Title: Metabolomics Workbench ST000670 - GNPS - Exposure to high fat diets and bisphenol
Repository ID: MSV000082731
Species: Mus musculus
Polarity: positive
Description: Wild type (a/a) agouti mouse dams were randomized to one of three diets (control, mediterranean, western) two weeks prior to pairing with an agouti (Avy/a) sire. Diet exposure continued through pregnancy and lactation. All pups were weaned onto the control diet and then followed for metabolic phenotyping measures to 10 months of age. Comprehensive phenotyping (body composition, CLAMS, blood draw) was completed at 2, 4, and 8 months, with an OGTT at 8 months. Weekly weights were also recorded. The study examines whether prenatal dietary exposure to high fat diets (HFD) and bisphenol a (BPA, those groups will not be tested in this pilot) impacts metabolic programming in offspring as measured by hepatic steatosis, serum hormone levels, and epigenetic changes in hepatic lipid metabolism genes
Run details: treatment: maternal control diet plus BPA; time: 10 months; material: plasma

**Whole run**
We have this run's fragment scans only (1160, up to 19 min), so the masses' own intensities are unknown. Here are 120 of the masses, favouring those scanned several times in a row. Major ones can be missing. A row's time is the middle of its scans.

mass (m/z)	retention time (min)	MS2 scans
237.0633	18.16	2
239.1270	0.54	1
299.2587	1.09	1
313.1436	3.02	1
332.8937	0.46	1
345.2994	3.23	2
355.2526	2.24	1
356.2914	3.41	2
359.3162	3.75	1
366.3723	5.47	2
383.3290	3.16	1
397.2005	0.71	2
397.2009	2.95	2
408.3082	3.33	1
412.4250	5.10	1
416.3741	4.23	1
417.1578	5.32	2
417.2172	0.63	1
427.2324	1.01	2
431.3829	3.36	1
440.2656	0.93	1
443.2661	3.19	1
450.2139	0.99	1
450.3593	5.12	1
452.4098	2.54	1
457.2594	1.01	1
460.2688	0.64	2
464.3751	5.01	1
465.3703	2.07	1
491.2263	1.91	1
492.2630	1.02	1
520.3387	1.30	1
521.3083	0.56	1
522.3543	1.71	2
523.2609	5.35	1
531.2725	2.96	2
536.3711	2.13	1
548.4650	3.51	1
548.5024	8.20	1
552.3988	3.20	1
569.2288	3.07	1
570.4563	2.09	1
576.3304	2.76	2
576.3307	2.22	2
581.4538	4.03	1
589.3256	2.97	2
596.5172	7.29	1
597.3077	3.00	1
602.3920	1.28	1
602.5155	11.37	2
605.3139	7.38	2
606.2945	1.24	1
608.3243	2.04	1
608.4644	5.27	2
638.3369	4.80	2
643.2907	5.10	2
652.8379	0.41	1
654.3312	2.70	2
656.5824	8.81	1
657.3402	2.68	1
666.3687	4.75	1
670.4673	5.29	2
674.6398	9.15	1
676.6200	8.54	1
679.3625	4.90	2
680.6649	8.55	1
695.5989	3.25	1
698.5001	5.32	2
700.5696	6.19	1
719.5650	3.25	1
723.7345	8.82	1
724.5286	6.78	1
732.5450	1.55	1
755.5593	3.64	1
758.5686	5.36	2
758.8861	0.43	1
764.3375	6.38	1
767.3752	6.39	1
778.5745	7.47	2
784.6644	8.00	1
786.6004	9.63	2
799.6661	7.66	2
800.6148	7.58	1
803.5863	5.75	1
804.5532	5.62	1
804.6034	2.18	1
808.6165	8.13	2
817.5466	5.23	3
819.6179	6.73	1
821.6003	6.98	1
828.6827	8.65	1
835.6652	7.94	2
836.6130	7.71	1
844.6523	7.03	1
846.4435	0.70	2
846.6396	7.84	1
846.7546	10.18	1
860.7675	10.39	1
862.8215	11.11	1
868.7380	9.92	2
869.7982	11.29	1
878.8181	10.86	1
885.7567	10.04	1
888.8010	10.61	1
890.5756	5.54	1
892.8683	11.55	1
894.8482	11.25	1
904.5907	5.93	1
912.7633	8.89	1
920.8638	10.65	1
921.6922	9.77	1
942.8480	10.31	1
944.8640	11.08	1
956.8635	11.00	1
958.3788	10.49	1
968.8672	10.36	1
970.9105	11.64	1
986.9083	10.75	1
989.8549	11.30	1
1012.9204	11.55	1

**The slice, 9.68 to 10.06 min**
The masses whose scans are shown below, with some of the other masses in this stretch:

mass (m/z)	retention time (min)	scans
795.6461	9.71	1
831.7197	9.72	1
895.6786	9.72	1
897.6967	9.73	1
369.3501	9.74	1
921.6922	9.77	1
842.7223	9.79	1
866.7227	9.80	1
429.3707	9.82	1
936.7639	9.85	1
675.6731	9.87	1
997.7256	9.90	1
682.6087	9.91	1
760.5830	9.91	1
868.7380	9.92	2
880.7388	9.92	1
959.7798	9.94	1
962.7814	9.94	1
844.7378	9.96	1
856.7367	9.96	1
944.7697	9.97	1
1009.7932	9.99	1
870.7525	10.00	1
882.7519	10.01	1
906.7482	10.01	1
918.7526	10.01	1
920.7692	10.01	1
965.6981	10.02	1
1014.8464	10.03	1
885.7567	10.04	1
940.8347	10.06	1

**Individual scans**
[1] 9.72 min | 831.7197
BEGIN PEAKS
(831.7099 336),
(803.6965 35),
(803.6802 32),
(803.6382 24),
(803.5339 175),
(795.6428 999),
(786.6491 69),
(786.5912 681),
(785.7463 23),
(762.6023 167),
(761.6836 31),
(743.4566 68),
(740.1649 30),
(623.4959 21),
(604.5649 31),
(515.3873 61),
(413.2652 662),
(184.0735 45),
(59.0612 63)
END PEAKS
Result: Best ion formula, uncertain: C51H95N2O6+. Another ion of the same compound would help confirm this. Much of the strong signal is not assigned to this ion.

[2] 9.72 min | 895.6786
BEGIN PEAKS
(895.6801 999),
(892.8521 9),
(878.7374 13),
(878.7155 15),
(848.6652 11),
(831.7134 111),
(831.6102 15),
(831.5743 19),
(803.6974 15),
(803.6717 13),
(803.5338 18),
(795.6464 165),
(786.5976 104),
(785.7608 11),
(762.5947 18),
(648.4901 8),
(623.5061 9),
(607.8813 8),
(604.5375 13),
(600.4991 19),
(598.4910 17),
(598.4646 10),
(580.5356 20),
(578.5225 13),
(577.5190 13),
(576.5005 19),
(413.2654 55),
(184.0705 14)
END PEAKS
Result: Best ion formula, uncertain: C57H92NaO6+. Another ion of the same compound would help confirm this.

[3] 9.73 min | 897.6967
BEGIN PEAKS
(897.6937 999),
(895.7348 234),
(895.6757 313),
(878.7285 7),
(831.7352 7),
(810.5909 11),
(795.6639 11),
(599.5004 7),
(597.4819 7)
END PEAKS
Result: Best ion formula, uncertain: C57H94NaO6+. This scan alone may not settle the call.

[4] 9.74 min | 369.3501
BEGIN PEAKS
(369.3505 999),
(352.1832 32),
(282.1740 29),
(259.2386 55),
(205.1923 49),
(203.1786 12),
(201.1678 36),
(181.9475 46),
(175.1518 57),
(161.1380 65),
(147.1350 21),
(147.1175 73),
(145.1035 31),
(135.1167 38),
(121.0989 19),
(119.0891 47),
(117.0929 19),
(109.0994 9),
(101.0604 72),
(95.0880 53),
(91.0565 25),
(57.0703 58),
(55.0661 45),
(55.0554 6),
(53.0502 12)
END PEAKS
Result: The ion is C27H45+. This scan alone may not settle the call.

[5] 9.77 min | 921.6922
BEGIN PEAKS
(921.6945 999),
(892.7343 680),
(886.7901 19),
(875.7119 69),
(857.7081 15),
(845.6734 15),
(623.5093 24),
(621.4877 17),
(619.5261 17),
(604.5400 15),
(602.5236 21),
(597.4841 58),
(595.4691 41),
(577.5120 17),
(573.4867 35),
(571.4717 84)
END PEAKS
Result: The ion is C59H94NaO6+. Another ion of the same compound would help confirm this.

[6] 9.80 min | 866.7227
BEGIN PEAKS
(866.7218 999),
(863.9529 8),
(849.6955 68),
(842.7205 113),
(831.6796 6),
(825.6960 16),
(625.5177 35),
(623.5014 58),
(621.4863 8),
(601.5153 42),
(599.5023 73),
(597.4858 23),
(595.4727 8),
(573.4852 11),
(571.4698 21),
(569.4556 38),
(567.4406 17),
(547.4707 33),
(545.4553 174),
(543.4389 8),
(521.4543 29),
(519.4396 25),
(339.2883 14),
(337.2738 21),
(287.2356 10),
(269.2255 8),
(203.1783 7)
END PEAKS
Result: The ion is C55H96NO6+. Class: Glycerolipids.
Peak formulas, by exact mass: 866.7218: C55H96NO6+ precursor; 849.6955: C55H93O6+ (NH3 lost); 825.6960: C53H93O6+ (C2H3N lost); 625.5177: C41H69O4+; 623.5014: C41H67O4+; 621.4863: C41H65O4+; 601.5153: C39H69O4+; 599.5023: C39H67O4+; 597.4858: C39H65O4+; 595.4727: C39H63O4+; 573.4852: C37H65O4+; 571.4698: C37H63O4+; 569.4556: C37H61O4+; 567.4406: C37H59O4+; 547.4707: C35H63O4+; 545.4553: C35H61O4+; 543.4389: C35H59O4+; 521.4543: C33H61O4+; 519.4396: C33H59O4+; 339.2883: C21H39O3+; 337.2738: C21H37O3+; 287.2356: C20H31O+; 269.2255: C20H29+

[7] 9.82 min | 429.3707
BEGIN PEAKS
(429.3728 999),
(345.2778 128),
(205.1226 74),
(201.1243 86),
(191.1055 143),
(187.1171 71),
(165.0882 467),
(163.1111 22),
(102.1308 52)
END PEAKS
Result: The ion is C29H49O2+. This scan alone may not settle the call.

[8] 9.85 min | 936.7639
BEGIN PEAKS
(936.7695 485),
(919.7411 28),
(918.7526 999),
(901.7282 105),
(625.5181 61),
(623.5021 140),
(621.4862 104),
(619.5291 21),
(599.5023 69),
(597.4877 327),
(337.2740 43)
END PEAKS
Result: Best ion formula, uncertain: C59H102NO7+. Another ion of the same compound would help confirm this.
Peak formulas, by exact mass: 936.7695: C59H102NO7+ precursor; 918.7526: C59H100NO6+ (H2O lost); 901.7282: C59H97O6+ (H2O + NH3 lost); 625.5181: C41H69O4+; 623.5021: C41H67O4+; 621.4862: C41H65O4+; 599.5023: C39H67O4+; 597.4877: C39H65O4+; 337.2740: C21H37O3+

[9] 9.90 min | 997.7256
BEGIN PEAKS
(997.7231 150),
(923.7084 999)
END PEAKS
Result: Best ion formula, uncertain: C65H98NaO6+. Another ion of the same compound would help confirm this.

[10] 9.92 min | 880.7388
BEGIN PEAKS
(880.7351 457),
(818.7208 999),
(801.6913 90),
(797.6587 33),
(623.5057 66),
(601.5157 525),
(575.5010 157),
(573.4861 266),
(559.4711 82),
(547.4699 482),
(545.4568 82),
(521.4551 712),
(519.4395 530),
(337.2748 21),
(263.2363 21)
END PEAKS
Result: The ion is C56H98NO6+. Class: Glycerolipids.
Peak formulas, by exact mass: 880.7351: C56H98NO6+ precursor; 801.6913: C51H93O6+ (C5H5N lost); 623.5057: C41H67O4+; 601.5157: C39H69O4+; 575.5010: C37H67O4+; 573.4861: C37H65O4+; 559.4711: C36H63O4+; 547.4699: C35H63O4+; 545.4568: C35H61O4+; 521.4551: C33H61O4+; 519.4395: C33H59O4+

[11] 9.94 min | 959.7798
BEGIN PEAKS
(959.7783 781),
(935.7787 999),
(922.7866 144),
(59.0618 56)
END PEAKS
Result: Best ion formula, uncertain: C61H103N2O6+. Another ion of the same compound would help confirm this.

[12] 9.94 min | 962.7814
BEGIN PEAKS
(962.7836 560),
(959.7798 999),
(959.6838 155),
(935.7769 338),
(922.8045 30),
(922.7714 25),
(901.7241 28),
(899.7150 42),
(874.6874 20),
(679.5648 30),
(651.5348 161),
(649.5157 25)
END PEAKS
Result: Best ion formula, uncertain: C61H104NO7+. Another ion of the same compound would help confirm this.

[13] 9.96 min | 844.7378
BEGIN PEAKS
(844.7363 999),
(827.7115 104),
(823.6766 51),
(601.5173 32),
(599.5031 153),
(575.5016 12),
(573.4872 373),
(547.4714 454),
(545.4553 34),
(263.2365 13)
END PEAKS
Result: [M+NH4]+ of TG 50:4, C53H94O6 (rule-based lipid annotation).
Peak formulas, by exact mass: 844.7363: C53H98NO6+ precursor; 827.7115: C53H95O6+ (NH3 lost); 601.5173: C39H69O4+; 599.5031: C39H67O4+; 573.4872: C37H65O4+; 547.4714: C35H63O4+; 545.4553: C35H61O4+

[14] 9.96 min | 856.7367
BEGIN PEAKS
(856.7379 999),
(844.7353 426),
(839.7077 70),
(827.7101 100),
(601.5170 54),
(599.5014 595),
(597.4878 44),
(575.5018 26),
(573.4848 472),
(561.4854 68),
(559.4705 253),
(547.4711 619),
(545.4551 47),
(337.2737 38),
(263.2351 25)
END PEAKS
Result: The ion is C54H98NO6+. Class: Glycerolipids.
Peak formulas, by exact mass: 856.7379: C54H98NO6+ precursor; 839.7077: C54H95O6+ (NH3 lost); 827.7101: C53H95O6+ (CH3N lost); 601.5170: C39H69O4+; 599.5014: C39H67O4+; 597.4878: C39H65O4+; 575.5018: C37H67O4+; 573.4848: C37H65O4+; 561.4854: C36H65O4+; 559.4705: C36H63O4+; 547.4711: C35H63O4+; 545.4551: C35H61O4+; 337.2737: C21H37O3+; 263.2351: C18H31O+

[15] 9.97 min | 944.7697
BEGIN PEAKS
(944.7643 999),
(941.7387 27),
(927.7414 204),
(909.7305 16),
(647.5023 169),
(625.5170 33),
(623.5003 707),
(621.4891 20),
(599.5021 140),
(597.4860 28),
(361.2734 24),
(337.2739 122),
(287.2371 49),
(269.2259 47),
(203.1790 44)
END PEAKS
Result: Level 3: TG 58:10 | C61H98O6 | [M+NH4]+. Only the total of carbons and double bonds is known.
Peak formulas, by exact mass: 944.7643: C61H102NO6+ precursor; 927.7414: C61H99O6+ (NH3 lost); 647.5023: C43H67O4+; 625.5170: C41H69O4+; 623.5003: C41H67O4+; 599.5021: C39H67O4+; 337.2739: C21H37O3+; 287.2371: C20H31O+; 269.2259: C20H29+; 203.1790: C15H23+

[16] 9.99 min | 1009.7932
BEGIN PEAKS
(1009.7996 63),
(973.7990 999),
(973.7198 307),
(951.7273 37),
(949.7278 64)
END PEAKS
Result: Best ion formula, uncertain: C65H105N2O6+. Another ion of the same compound would help confirm this.

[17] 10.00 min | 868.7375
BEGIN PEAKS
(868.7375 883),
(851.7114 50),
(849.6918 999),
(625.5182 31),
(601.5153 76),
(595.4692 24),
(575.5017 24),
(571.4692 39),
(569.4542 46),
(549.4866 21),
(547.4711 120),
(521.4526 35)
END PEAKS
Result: The ion is C55H98NO6+.

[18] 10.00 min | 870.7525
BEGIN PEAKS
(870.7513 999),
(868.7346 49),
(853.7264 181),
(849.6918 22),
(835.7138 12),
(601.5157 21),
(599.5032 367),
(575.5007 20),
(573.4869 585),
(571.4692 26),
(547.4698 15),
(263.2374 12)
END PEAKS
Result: Lipid: TG 52:5 (C55H96O6, [M+NH4]+). Only the total of carbons and double bonds is known.
Peak formulas, by exact mass: 870.7513: C55H100NO6+ precursor; 853.7264: C55H97O6+ (NH3 lost); 599.5032: C39H67O4+; 573.4869: C37H65O4+; 571.4692: C37H63O4+

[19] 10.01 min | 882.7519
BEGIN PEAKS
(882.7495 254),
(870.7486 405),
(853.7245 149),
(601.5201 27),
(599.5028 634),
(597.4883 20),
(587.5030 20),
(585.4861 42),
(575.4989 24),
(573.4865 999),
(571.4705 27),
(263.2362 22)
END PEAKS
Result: Best ion formula, uncertain: C56H100NO6+.
Peak formulas, by exact mass: 882.7495: C56H100NO6+ precursor; 853.7245: C55H97O6+ (CH3N lost); 599.5028: C39H67O4+; 585.4861: C38H65O4+; 573.4865: C37H65O4+

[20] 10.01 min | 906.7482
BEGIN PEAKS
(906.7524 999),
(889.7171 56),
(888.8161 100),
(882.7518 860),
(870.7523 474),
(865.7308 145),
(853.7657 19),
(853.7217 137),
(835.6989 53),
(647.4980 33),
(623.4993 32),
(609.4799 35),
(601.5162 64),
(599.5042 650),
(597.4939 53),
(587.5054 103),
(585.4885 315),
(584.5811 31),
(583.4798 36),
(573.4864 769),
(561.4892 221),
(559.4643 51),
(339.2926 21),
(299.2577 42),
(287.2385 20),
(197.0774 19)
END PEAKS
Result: Best ion formula, uncertain: C58H100NO6+. Class: Glycerolipids.
Peak formulas, by exact mass: 906.7524: C58H100NO6+ precursor; 865.7308: C56H97O6+ (C2H3N lost); 853.7217: C55H97O6+ (C3H3N lost); 835.6989: C58H91O3+; 601.5162: C39H69O4+; 599.5042: C39H67O4+; 587.5054: C38H67O4+; 585.4885: C38H65O4+; 573.4864: C37H65O4+; 561.4892: C36H65O4+; 299.2577: C18H35O3+

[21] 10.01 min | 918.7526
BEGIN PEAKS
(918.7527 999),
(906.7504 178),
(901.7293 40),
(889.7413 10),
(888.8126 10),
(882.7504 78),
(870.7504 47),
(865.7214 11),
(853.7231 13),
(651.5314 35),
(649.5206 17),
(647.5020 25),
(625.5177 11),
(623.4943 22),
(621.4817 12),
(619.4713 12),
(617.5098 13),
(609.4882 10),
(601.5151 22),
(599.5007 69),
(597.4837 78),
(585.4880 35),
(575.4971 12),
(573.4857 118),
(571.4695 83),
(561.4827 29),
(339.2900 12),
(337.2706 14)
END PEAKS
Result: The ion is C59H100NO6+. Class: Glycerolipids. This scan alone may not settle the call.
Peak formulas, by exact mass: 918.7527: C59H100NO6+ precursor; 901.7293: C59H97O6+ (NH3 lost); 865.7214: C56H97O6+ (C3H3N lost); 853.7231: C55H97O6+ (C4H3N lost); 651.5314: C43H71O4+; 649.5206: C43H69O4+; 647.5020: C43H67O4+; 625.5177: C41H69O4+; 621.4817: C41H65O4+; 619.4713: C41H63O4+; 617.5098: C39H69O5+; 609.4882: C40H65O4+; 601.5151: C39H69O4+; 599.5007: C39H67O4+; 597.4837: C39H65O4+; 585.4880: C38H65O4+; 573.4857: C37H65O4+; 571.4695: C37H63O4+; 561.4827: C36H65O4+; 339.2900: C21H39O3+; 337.2706: C21H37O3+

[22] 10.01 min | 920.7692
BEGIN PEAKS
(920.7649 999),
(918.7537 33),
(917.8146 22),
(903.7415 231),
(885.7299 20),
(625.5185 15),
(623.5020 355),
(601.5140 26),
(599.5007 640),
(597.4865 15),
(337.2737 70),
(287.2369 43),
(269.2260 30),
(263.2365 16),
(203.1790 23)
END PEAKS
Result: Lipid: TG 56:8 (C59H98O6, [M+NH4]+).
Peak formulas, by exact mass: 920.7649: C59H102NO6+ precursor; 903.7415: C59H99O6+ (NH3 lost); 623.5020: C41H67O4+; 601.5140: C39H69O4+; 599.5007: C39H67O4+; 337.2737: C21H37O3+; 287.2369: C20H31O+; 269.2260: C20H29+

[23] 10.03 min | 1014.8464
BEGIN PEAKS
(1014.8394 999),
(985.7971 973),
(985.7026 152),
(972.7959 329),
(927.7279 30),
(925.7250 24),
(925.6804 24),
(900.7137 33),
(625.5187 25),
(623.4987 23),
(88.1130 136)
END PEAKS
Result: Best ion formula, uncertain: C66H112NO6+. This scan alone may not settle the call.

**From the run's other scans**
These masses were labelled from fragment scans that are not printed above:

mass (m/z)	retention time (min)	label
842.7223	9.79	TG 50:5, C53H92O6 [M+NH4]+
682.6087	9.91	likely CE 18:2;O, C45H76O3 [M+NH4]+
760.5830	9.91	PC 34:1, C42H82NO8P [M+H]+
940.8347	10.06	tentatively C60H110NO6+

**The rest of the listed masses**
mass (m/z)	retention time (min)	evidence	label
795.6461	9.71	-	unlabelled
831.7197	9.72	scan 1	tentatively C51H95N2O6+ (the spectrum may be mixed)
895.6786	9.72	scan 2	tentatively C57H92NaO6+
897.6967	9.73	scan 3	tentatively C57H94NaO6+
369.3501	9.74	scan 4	probably C27H45+
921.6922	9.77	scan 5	probably C59H94NaO6+
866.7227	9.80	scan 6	C55H96NO6+
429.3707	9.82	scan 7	probably C29H49O2+
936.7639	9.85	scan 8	tentatively C59H102NO7+
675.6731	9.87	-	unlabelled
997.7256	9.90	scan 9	tentatively C65H98NaO6+
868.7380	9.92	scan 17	probably C55H98NO6+
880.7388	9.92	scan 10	C56H98NO6+
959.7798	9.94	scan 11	tentatively C61H103N2O6+
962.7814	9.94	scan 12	tentatively C61H104NO7+
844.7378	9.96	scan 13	TG 50:4, C53H94O6 [M+NH4]+
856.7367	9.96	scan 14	C54H98NO6+
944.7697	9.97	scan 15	TG 58:10, C61H98O6 [M+NH4]+
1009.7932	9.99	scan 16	tentatively C65H105N2O6+
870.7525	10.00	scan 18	TG 52:5, C55H96O6 [M+NH4]+
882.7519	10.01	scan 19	tentatively C56H100NO6+
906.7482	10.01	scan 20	tentatively C58H100NO6+
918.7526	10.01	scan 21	probably C59H100NO6+
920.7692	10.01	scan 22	TG 56:8, C59H98O6 [M+NH4]+
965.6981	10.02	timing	probably [M+K]+ of the molecule that gives 944.7697 (TG 58:10)
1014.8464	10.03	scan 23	tentatively C66H112NO6+
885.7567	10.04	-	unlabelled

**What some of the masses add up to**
- At 9.97 min, 2 masses probably come from one molecule, TG 58:10 (C61H98O6): 944.7697 [M+NH4]+ and 965.6981 [M+K]+.